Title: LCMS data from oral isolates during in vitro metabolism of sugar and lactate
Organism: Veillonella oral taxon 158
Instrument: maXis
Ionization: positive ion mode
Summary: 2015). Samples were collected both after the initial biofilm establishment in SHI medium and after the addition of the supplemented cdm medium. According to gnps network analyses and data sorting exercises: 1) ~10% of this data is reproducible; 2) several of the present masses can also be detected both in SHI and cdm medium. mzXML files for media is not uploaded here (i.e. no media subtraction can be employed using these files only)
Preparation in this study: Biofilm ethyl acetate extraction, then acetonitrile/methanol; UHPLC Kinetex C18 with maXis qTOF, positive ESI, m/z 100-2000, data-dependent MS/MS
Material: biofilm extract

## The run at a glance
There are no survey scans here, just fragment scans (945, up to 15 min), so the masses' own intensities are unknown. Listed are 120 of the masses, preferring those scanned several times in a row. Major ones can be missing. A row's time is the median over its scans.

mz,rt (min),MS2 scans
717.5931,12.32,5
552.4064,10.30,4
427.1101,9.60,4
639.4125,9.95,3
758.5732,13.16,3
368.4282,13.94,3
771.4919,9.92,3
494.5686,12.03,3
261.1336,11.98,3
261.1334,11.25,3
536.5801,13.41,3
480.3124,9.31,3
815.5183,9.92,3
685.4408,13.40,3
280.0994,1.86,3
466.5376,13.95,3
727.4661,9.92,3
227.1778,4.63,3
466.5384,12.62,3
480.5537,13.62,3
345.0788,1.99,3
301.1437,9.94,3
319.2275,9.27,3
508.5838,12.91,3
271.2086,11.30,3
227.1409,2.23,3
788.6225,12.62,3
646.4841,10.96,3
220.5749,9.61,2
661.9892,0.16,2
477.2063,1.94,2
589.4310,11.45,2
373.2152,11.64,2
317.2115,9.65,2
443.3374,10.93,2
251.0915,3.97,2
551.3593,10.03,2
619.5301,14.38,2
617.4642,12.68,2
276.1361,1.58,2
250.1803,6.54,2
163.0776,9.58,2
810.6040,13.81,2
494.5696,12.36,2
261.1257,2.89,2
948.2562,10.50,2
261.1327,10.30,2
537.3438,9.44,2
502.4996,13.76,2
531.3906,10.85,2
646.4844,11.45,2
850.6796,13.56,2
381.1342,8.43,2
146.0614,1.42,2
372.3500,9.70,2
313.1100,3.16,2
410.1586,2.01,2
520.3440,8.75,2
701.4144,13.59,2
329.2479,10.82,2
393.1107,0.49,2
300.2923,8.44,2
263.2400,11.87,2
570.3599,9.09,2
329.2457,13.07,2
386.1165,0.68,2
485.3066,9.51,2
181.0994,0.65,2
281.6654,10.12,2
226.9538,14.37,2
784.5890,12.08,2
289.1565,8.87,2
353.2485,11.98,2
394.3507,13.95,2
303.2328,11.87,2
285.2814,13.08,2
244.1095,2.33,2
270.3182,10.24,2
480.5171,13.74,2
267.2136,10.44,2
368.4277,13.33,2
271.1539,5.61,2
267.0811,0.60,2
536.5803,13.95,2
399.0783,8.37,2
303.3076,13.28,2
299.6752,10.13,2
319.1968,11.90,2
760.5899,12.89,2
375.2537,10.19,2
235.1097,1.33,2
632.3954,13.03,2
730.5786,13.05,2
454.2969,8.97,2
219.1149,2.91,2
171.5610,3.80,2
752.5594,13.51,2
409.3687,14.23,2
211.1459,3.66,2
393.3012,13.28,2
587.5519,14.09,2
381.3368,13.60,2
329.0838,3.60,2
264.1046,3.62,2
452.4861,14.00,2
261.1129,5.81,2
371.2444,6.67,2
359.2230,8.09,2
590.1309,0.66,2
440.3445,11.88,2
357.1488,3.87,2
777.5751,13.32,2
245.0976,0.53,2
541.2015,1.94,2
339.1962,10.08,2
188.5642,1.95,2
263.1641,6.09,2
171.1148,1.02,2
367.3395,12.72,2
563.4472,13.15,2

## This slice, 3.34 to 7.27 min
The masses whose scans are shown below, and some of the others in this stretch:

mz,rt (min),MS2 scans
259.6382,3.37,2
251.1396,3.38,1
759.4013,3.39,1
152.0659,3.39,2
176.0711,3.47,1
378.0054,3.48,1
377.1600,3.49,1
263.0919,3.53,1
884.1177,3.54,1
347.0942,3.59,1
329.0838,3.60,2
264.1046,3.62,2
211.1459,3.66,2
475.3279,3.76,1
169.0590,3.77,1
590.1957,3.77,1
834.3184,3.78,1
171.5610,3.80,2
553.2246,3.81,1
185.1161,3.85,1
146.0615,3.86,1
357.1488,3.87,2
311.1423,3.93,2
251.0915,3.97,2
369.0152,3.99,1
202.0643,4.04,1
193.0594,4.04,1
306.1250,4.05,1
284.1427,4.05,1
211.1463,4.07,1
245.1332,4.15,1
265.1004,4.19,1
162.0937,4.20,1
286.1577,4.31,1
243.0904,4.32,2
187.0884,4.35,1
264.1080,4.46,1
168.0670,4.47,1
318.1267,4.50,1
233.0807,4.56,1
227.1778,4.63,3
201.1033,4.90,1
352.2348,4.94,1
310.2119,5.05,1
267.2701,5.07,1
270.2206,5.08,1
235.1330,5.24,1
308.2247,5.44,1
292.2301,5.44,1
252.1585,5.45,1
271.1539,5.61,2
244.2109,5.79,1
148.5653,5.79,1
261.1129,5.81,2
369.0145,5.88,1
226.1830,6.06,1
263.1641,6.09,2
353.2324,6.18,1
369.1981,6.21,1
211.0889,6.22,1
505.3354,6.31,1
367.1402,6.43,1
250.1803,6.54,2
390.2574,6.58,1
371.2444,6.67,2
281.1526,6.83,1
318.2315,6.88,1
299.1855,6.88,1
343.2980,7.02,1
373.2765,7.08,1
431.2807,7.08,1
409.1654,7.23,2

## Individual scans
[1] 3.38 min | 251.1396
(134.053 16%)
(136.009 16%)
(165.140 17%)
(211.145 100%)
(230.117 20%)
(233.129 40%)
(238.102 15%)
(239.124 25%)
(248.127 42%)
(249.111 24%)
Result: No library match. Formula: undetermined. Mass differences fit H2O to 233.129. Low-mass fragments fit 165.140 C10H17N2+.

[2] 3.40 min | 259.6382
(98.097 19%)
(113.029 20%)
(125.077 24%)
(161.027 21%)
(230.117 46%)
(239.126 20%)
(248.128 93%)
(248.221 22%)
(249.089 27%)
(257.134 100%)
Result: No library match. Formula: undetermined.

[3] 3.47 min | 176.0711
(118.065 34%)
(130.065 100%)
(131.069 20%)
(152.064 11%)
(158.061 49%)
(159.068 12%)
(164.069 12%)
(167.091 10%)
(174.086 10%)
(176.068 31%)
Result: Ion C10H10NO2+, likely [M+H]+ of C10H9NO2; structure open.
Peaks: 158.061 C10H8NO+ loss of H2O | 130.065 C9H8N+ loss of CH2O2 | 118.065 C8H8N+ loss of C2H2O2

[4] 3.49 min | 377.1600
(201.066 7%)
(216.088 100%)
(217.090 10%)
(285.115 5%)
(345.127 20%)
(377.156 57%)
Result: Ion C16H21N6O5+, likely [M+H]+ of C16H20N6O5; structure open.
Peaks: 377.156 C16H21N6O5+ precursor | 345.127 C15H17N6O4+ loss of CH4O | 201.066 C11H9N2O2+ loss of C5H12N4O3
Chance of each structure for C16H20N6O5 [M+H]+: 44% COC(=O)NC(CCc1c(C)nc2n(C)c3nc[nH]c3c(=O)n12)C(=O)OC | 56% not listed

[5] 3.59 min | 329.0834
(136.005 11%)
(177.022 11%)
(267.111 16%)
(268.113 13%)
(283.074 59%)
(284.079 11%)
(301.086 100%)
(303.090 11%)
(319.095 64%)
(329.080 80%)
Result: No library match. Formula: undetermined. Mass differences fit CO to 301.086, CH2O2 to 283.074.

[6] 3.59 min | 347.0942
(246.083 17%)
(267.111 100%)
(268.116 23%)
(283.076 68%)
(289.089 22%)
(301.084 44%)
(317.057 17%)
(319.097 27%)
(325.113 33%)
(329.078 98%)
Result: Best ion formula, uncertain: C21H15O5+. A better scan would help confirm this. Much of the strong signal is not assigned to this ion.

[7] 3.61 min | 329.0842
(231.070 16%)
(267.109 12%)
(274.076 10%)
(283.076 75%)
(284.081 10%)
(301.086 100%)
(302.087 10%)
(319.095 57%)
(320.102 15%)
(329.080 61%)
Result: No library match. Formula: undetermined. Mass differences fit CO to 301.086, CH2O2 to 283.076.

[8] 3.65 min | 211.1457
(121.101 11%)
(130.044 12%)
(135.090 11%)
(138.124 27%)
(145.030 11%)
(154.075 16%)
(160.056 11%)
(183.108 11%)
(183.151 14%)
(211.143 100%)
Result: Best ion formula, uncertain: C11H19N2O2+.

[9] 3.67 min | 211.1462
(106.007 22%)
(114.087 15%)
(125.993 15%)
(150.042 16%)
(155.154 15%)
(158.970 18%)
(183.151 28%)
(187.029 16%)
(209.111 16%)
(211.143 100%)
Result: Best ion formula, uncertain: C11H19N2O2+. A better scan would help confirm this. Much of the strong signal is not assigned to this ion.

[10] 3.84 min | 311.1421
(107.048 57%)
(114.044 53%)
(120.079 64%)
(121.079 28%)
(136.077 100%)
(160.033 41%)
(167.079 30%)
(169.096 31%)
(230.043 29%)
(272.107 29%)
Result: Best ion formula, uncertain: C18H19N2O3+. A better scan would help confirm this.

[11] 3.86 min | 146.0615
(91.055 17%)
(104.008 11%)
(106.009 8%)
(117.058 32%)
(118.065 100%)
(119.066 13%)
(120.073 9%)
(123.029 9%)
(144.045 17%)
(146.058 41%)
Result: Composition C9H8NO+; not identified further. A better scan would help confirm this.
Peaks: 146.058 C9H8NO+ precursor | 118.065 C8H8N+ loss of CO | 91.055 C7H7+ loss of C2HNO

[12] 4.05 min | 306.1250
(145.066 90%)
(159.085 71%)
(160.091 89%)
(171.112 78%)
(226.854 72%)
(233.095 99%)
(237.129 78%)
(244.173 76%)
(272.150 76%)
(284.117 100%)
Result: Composition C16H17N3NaO2+; not identified further. This ion alone may not settle the call.

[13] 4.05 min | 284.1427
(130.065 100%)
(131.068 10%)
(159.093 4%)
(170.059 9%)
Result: [M+H]+ of C16H17N3O2: cyclo(L-Trp-L-Pro), O=C1NC(Cc2c[nH]c3ccccc23)C(=O)N2CCCC12, or an isomer much like it.
Peaks: 170.059 C11H8NO+ loss of C5H10N2O | 159.093 C10H11N2+ loss of C6H7NO2 | 130.065 C9H8N+ loss of C7H10N2O2

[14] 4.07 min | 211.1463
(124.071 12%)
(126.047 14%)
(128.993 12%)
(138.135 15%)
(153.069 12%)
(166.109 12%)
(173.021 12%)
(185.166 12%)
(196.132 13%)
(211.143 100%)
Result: Best ion formula, uncertain: C11H19N2O2+. A better scan would help confirm this. Much of the strong signal is not assigned to this ion.

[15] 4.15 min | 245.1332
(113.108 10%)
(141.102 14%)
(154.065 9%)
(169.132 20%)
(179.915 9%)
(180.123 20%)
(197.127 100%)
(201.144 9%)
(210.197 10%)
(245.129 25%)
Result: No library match. Tentative formulas, best first: C11H21N2O2S+, score 0.23. Mass differences fit CH4S to 197.127. Low-mass fragments fit 113.108 C6H13N2+.

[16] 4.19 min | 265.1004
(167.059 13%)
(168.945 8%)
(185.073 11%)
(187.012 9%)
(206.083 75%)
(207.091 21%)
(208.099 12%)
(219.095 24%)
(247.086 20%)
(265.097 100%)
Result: Best ion formula, uncertain: C16H13N2O2+.
Peaks: 265.097 C16H13N2O2+ precursor | 247.086 C16H11N2O+ loss of H2O | 207.091 C14H11N2+ loss of C2H2O2 | 167.059 C11H7N2+ loss of C5H6O2
Chance of each structure for C16H12N2O2 [M+H]+: 46% Perlolyrine, OCc1ccc(-c2nccc3c2[nH]c2ccccc23)o1 | 54% not listed

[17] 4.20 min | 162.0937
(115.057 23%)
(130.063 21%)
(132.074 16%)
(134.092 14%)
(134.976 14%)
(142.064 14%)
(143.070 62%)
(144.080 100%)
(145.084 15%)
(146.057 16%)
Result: Composition C10H12NO+; not identified further. A better scan would help confirm this. Much of the strong signal is not assigned to this ion.

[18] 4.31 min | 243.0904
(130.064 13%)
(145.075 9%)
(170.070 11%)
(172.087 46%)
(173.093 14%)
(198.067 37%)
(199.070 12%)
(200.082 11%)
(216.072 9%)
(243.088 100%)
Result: [M+H]+ of C12H10N4O2; best candidate, uncertain: lumichrome, Cc1cc2nc3[nH]c(=O)[nH]c(=O)c3nc2cc1C. Likely class: Pteridines and derivatives.
Peaks: 243.088 C12H11N4O2+ precursor | 200.082 C11H10N3O+ loss of HNCO | 198.067 C11H8N3O+ loss of CH3NO | 172.087 C10H10N3+ loss of C2HNO2 | 170.070 C10H8N3+ loss of C2H3NO2 | 145.075 C9H9N2+ loss of C3H2N2O2 | 130.064 C9H8N+ loss of C3H3N3O2
Chance of each structure for C12H10N4O2 [M+H]+: 61% lumichrome, Cc1cc2nc3[nH]c(=O)[nH]c(=O)c3nc2cc1C | 39% not listed

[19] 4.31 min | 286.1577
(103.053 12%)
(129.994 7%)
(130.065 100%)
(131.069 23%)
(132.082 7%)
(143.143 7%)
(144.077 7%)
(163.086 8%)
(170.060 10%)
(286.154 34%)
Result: Ion C16H20N3O2+, likely [M+H]+ of C16H19N3O2; structure open. A better scan would help confirm this.
Peaks: 286.154 C16H20N3O2+ precursor | 170.060 C11H8NO+ loss of C5H12N2O | 163.086 C9H11N2O+ loss of C7H9NO | 144.077 C5H10N3O2+ loss of C11H10 | 132.082 C9H10N+ loss of C7H10N2O2 | 130.065 C9H8N+ loss of C7H12N2O2 | 103.053 C8H7+ loss of C8H13N3O2

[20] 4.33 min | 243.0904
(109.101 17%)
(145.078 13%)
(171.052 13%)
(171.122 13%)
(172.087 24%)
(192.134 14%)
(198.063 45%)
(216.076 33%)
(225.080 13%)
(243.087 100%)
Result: Best ion formula, uncertain: C12H11N4O2+. Much of the strong signal is not assigned to this ion.

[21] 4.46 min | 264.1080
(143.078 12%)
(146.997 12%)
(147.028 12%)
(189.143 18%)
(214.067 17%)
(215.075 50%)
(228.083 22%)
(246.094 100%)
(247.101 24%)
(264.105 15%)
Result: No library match. Formula: undetermined. Mass differences fit H2O to 246.094, 2 H2O to 228.083.

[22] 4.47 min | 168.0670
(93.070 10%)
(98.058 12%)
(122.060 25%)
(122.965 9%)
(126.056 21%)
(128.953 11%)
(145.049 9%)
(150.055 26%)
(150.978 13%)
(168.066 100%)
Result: Ion C8H10NO3+, likely [M+H]+ of C8H9NO3; structure open.
Peaks: 168.066 C8H10NO3+ precursor | 150.055 C8H8NO2+ loss of H2O | 126.056 C6H8NO2+ loss of C2H2O | 122.060 C7H8NO+ loss of CH2O2 | 98.058 C5H8NO+ loss of C3H2O2 | 93.070 C7H9+ loss of CHNO3
Chance of each structure for C8H9NO3 [M+H]+: 5% 3-hydroxy-6-methyl-3,3a-dihydro-2H-furo[3,2-c]pyridin-4-one, CC1=NC(=O)C2C(=C1)OCC2O | 5% 3-hydroxy-6-methyl-3,5-dihydro-2H-furo[3,2-c]pyridin-4-one, Cc1cc2c(c(=O)[nH]1)C(O)CO2 | 3% 8-oxo-1-azabicyclo[4.2.0]oct-2-ene-4-carboxylic acid, O=C(O)C1C=CN2C(=O)CC2C1 | 87% not listed

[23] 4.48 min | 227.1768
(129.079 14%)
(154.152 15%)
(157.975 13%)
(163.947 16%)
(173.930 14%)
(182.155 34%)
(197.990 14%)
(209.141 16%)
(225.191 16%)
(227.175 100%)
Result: Best ion formula, uncertain: C12H23N2O2+. A better scan would help confirm this. Much of the strong signal is not assigned to this ion.

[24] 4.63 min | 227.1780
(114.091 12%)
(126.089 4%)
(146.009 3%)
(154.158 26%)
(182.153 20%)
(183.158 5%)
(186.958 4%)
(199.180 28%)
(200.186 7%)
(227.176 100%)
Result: Ion C12H23N2O2+, likely [M+H]+ of C12H22N2O2; structure open. Likely class: Carboxylic acids and derivatives. A better scan would help confirm this.
Peaks: 227.176 C12H23N2O2+ precursor | 199.180 C11H23N2O+ loss of CO | 182.153 C11H20NO+ loss of CH3NO | 154.158 C10H20N+ loss of C2H3NO2 | 114.091 C6H12NO+ loss of C6H11NO
Chance of each structure for C12H22N2O2 [M+H]+: 44% Cyclo(L-leucyl-leucyl), CC(C)CC1NC(=O)C(CC(C)C)NC1=O | 5% Cyclo-(Leu-Ile), CCC(C)C1N=C(O)C(CC(C)C)N=C1O | 4% cyclo(L-isoleucyl-isoleucyl), CCC(C)C1NC(=O)C(C(C)CC)NC1=O | 47% not listed

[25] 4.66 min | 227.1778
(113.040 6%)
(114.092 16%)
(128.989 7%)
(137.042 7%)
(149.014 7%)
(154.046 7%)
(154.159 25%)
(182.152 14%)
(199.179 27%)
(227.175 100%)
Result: Composition C12H23N2O2+; not identified further. A better scan would help confirm this.

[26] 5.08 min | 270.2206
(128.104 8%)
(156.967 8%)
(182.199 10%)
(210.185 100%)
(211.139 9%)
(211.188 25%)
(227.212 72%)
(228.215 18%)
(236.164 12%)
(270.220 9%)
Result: Ion C14H28N3O2+, likely [M+H]+ of C14H27N3O2; structure open. A better scan would help confirm this.
Peaks: 227.212 C13H27N2O+ loss of HNCO | 210.185 C13H24NO+ loss of CH4N2O

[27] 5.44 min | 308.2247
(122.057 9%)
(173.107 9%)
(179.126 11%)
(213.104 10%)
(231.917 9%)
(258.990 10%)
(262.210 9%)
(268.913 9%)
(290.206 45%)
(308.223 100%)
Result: Best ion formula, uncertain: C18H30NO3+. A better scan would help confirm this.

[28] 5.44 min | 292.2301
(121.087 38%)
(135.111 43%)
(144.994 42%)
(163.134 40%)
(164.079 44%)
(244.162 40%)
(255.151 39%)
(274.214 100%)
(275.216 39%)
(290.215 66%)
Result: Best ion formula, uncertain: C18H30NO2+.

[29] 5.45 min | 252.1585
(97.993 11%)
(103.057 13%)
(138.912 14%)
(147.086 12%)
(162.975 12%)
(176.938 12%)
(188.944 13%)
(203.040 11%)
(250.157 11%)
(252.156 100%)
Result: Best ion formula, uncertain: C12H23NNaO3+. This ion alone may not settle the call.

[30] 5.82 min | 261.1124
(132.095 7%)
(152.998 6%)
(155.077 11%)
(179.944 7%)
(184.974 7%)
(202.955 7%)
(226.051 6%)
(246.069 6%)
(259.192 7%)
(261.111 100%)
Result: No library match. Formula: undetermined.

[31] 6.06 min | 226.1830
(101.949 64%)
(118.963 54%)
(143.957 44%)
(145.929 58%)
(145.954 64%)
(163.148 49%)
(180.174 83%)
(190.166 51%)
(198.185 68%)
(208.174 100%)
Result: Best ion formula, uncertain: C13H24NO2+. A better scan would help confirm this. Much of the strong signal is not assigned to this ion.

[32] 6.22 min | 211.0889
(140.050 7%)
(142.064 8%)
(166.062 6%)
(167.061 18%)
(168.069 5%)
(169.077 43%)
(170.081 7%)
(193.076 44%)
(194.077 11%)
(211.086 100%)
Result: [M+H]+ of C13H10N2O, probably 1-acetyl beta carboline, CC(=O)c1nccc2c1[nH]c1ccccc12.
Peaks: 211.086 C13H11N2O+ precursor | 193.076 C13H9N2+ loss of H2O | 169.077 C11H9N2+ loss of C2H2O | 167.061 C11H7N2+ loss of C2H4O | 142.064 C10H8N+ loss of C3H3NO | 140.050 C10H6N+ loss of C3H5NO
Chance of each structure for C13H10N2O [M+H]+: 89% 1-acetyl beta carboline, CC(=O)c1nccc2c1[nH]c1ccccc12 | 11% not listed

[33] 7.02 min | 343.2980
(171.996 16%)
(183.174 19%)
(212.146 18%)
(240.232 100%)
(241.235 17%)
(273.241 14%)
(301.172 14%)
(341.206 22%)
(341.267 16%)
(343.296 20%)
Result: Best ion formula, uncertain: C19H39N2O3+. Much of the strong signal is not assigned to this ion.

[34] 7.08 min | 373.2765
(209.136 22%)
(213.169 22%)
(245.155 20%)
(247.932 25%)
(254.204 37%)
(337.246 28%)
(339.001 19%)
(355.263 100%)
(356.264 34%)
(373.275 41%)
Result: Composition C24H37O3+; not identified further. Much of the strong signal is not assigned to this ion.

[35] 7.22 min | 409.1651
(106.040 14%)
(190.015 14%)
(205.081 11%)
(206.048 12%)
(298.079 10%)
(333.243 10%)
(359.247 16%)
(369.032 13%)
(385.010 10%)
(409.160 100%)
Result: Best ion formula, uncertain: C22H26NaO6+. This ion alone may not settle the call.

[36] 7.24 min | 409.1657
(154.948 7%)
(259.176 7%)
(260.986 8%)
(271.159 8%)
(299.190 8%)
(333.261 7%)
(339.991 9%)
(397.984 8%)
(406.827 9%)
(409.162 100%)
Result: Best ion formula, uncertain: C22H26NaO6+. This ion alone may not settle the call.

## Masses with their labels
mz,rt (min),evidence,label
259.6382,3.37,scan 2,unassigned
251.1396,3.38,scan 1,unassigned
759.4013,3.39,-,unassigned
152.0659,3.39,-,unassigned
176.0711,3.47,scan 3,probably C10H9NO2 [M+H]+
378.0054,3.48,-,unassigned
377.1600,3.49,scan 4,probably C16H20N6O5 [M+H]+
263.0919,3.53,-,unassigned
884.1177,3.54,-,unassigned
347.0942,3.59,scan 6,tentatively C21H15O5+ (the spectrum may be mixed)
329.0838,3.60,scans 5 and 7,unassigned
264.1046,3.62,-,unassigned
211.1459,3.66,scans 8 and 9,tentatively C11H19N2O2+
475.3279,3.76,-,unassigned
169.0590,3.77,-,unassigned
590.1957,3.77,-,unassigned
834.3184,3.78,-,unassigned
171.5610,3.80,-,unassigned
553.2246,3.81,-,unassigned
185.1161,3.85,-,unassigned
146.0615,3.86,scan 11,probably C9H8NO+
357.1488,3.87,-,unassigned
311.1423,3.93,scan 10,tentatively C18H19N2O3+
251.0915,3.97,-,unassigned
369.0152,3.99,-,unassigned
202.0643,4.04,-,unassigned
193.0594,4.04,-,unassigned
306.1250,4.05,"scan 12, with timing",probably [M+Na]+ of the molecule that gives 284.1427 (cyclo(L-Trp-L-Pro) or an isomer)
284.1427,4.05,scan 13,"cyclo(L-Trp-L-Pro) or an isomer, C16H17N3O2 [M+H]+"
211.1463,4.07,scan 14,tentatively C11H19N2O2+ (the spectrum may be mixed)
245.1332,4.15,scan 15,unassigned
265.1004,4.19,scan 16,tentatively C16H13N2O2+
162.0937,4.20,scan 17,probably C10H12NO+ (the spectrum may be mixed)
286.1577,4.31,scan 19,probably C16H19N3O2 [M+H]+
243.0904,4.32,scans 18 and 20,"tentatively lumichrome, C12H10N4O2 [M+H]+"
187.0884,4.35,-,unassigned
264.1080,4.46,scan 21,unassigned
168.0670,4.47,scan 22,probably C8H9NO3 [M+H]+
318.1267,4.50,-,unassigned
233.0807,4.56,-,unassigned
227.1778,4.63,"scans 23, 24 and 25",probably C12H22N2O2 [M+H]+
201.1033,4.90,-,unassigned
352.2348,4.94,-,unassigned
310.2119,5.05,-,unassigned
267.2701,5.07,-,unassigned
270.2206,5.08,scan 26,probably C14H27N3O2 [M+H]+
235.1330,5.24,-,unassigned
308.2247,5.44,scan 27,tentatively C18H30NO3+
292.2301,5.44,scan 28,tentatively C18H30NO2+
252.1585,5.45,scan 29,tentatively C12H23NNaO3+
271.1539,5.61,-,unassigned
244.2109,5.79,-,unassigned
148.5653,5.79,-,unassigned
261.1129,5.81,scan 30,unassigned
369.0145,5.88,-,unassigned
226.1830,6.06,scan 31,tentatively C13H24NO2+ (the spectrum may be mixed)
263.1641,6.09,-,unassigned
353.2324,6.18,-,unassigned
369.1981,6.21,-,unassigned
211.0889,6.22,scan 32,"likely 1-acetyl beta carboline, C13H10N2O [M+H]+"
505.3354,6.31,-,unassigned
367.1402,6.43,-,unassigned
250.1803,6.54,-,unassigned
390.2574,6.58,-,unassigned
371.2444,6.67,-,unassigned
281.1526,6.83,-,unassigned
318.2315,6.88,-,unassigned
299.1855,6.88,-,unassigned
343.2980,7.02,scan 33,tentatively C19H39N2O3+ (the spectrum may be mixed)
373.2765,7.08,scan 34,probably C24H37O3+ (the spectrum may be mixed)
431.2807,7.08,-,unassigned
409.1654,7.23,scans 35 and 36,tentatively C22H26NaO6+

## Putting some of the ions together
- At 4.05 min, 2 masses probably come from one molecule, cyclo(L-Trp-L-Pro) or an isomer (C16H17N3O2): 284.1427 [M+H]+ and 306.1250 [M+Na]+.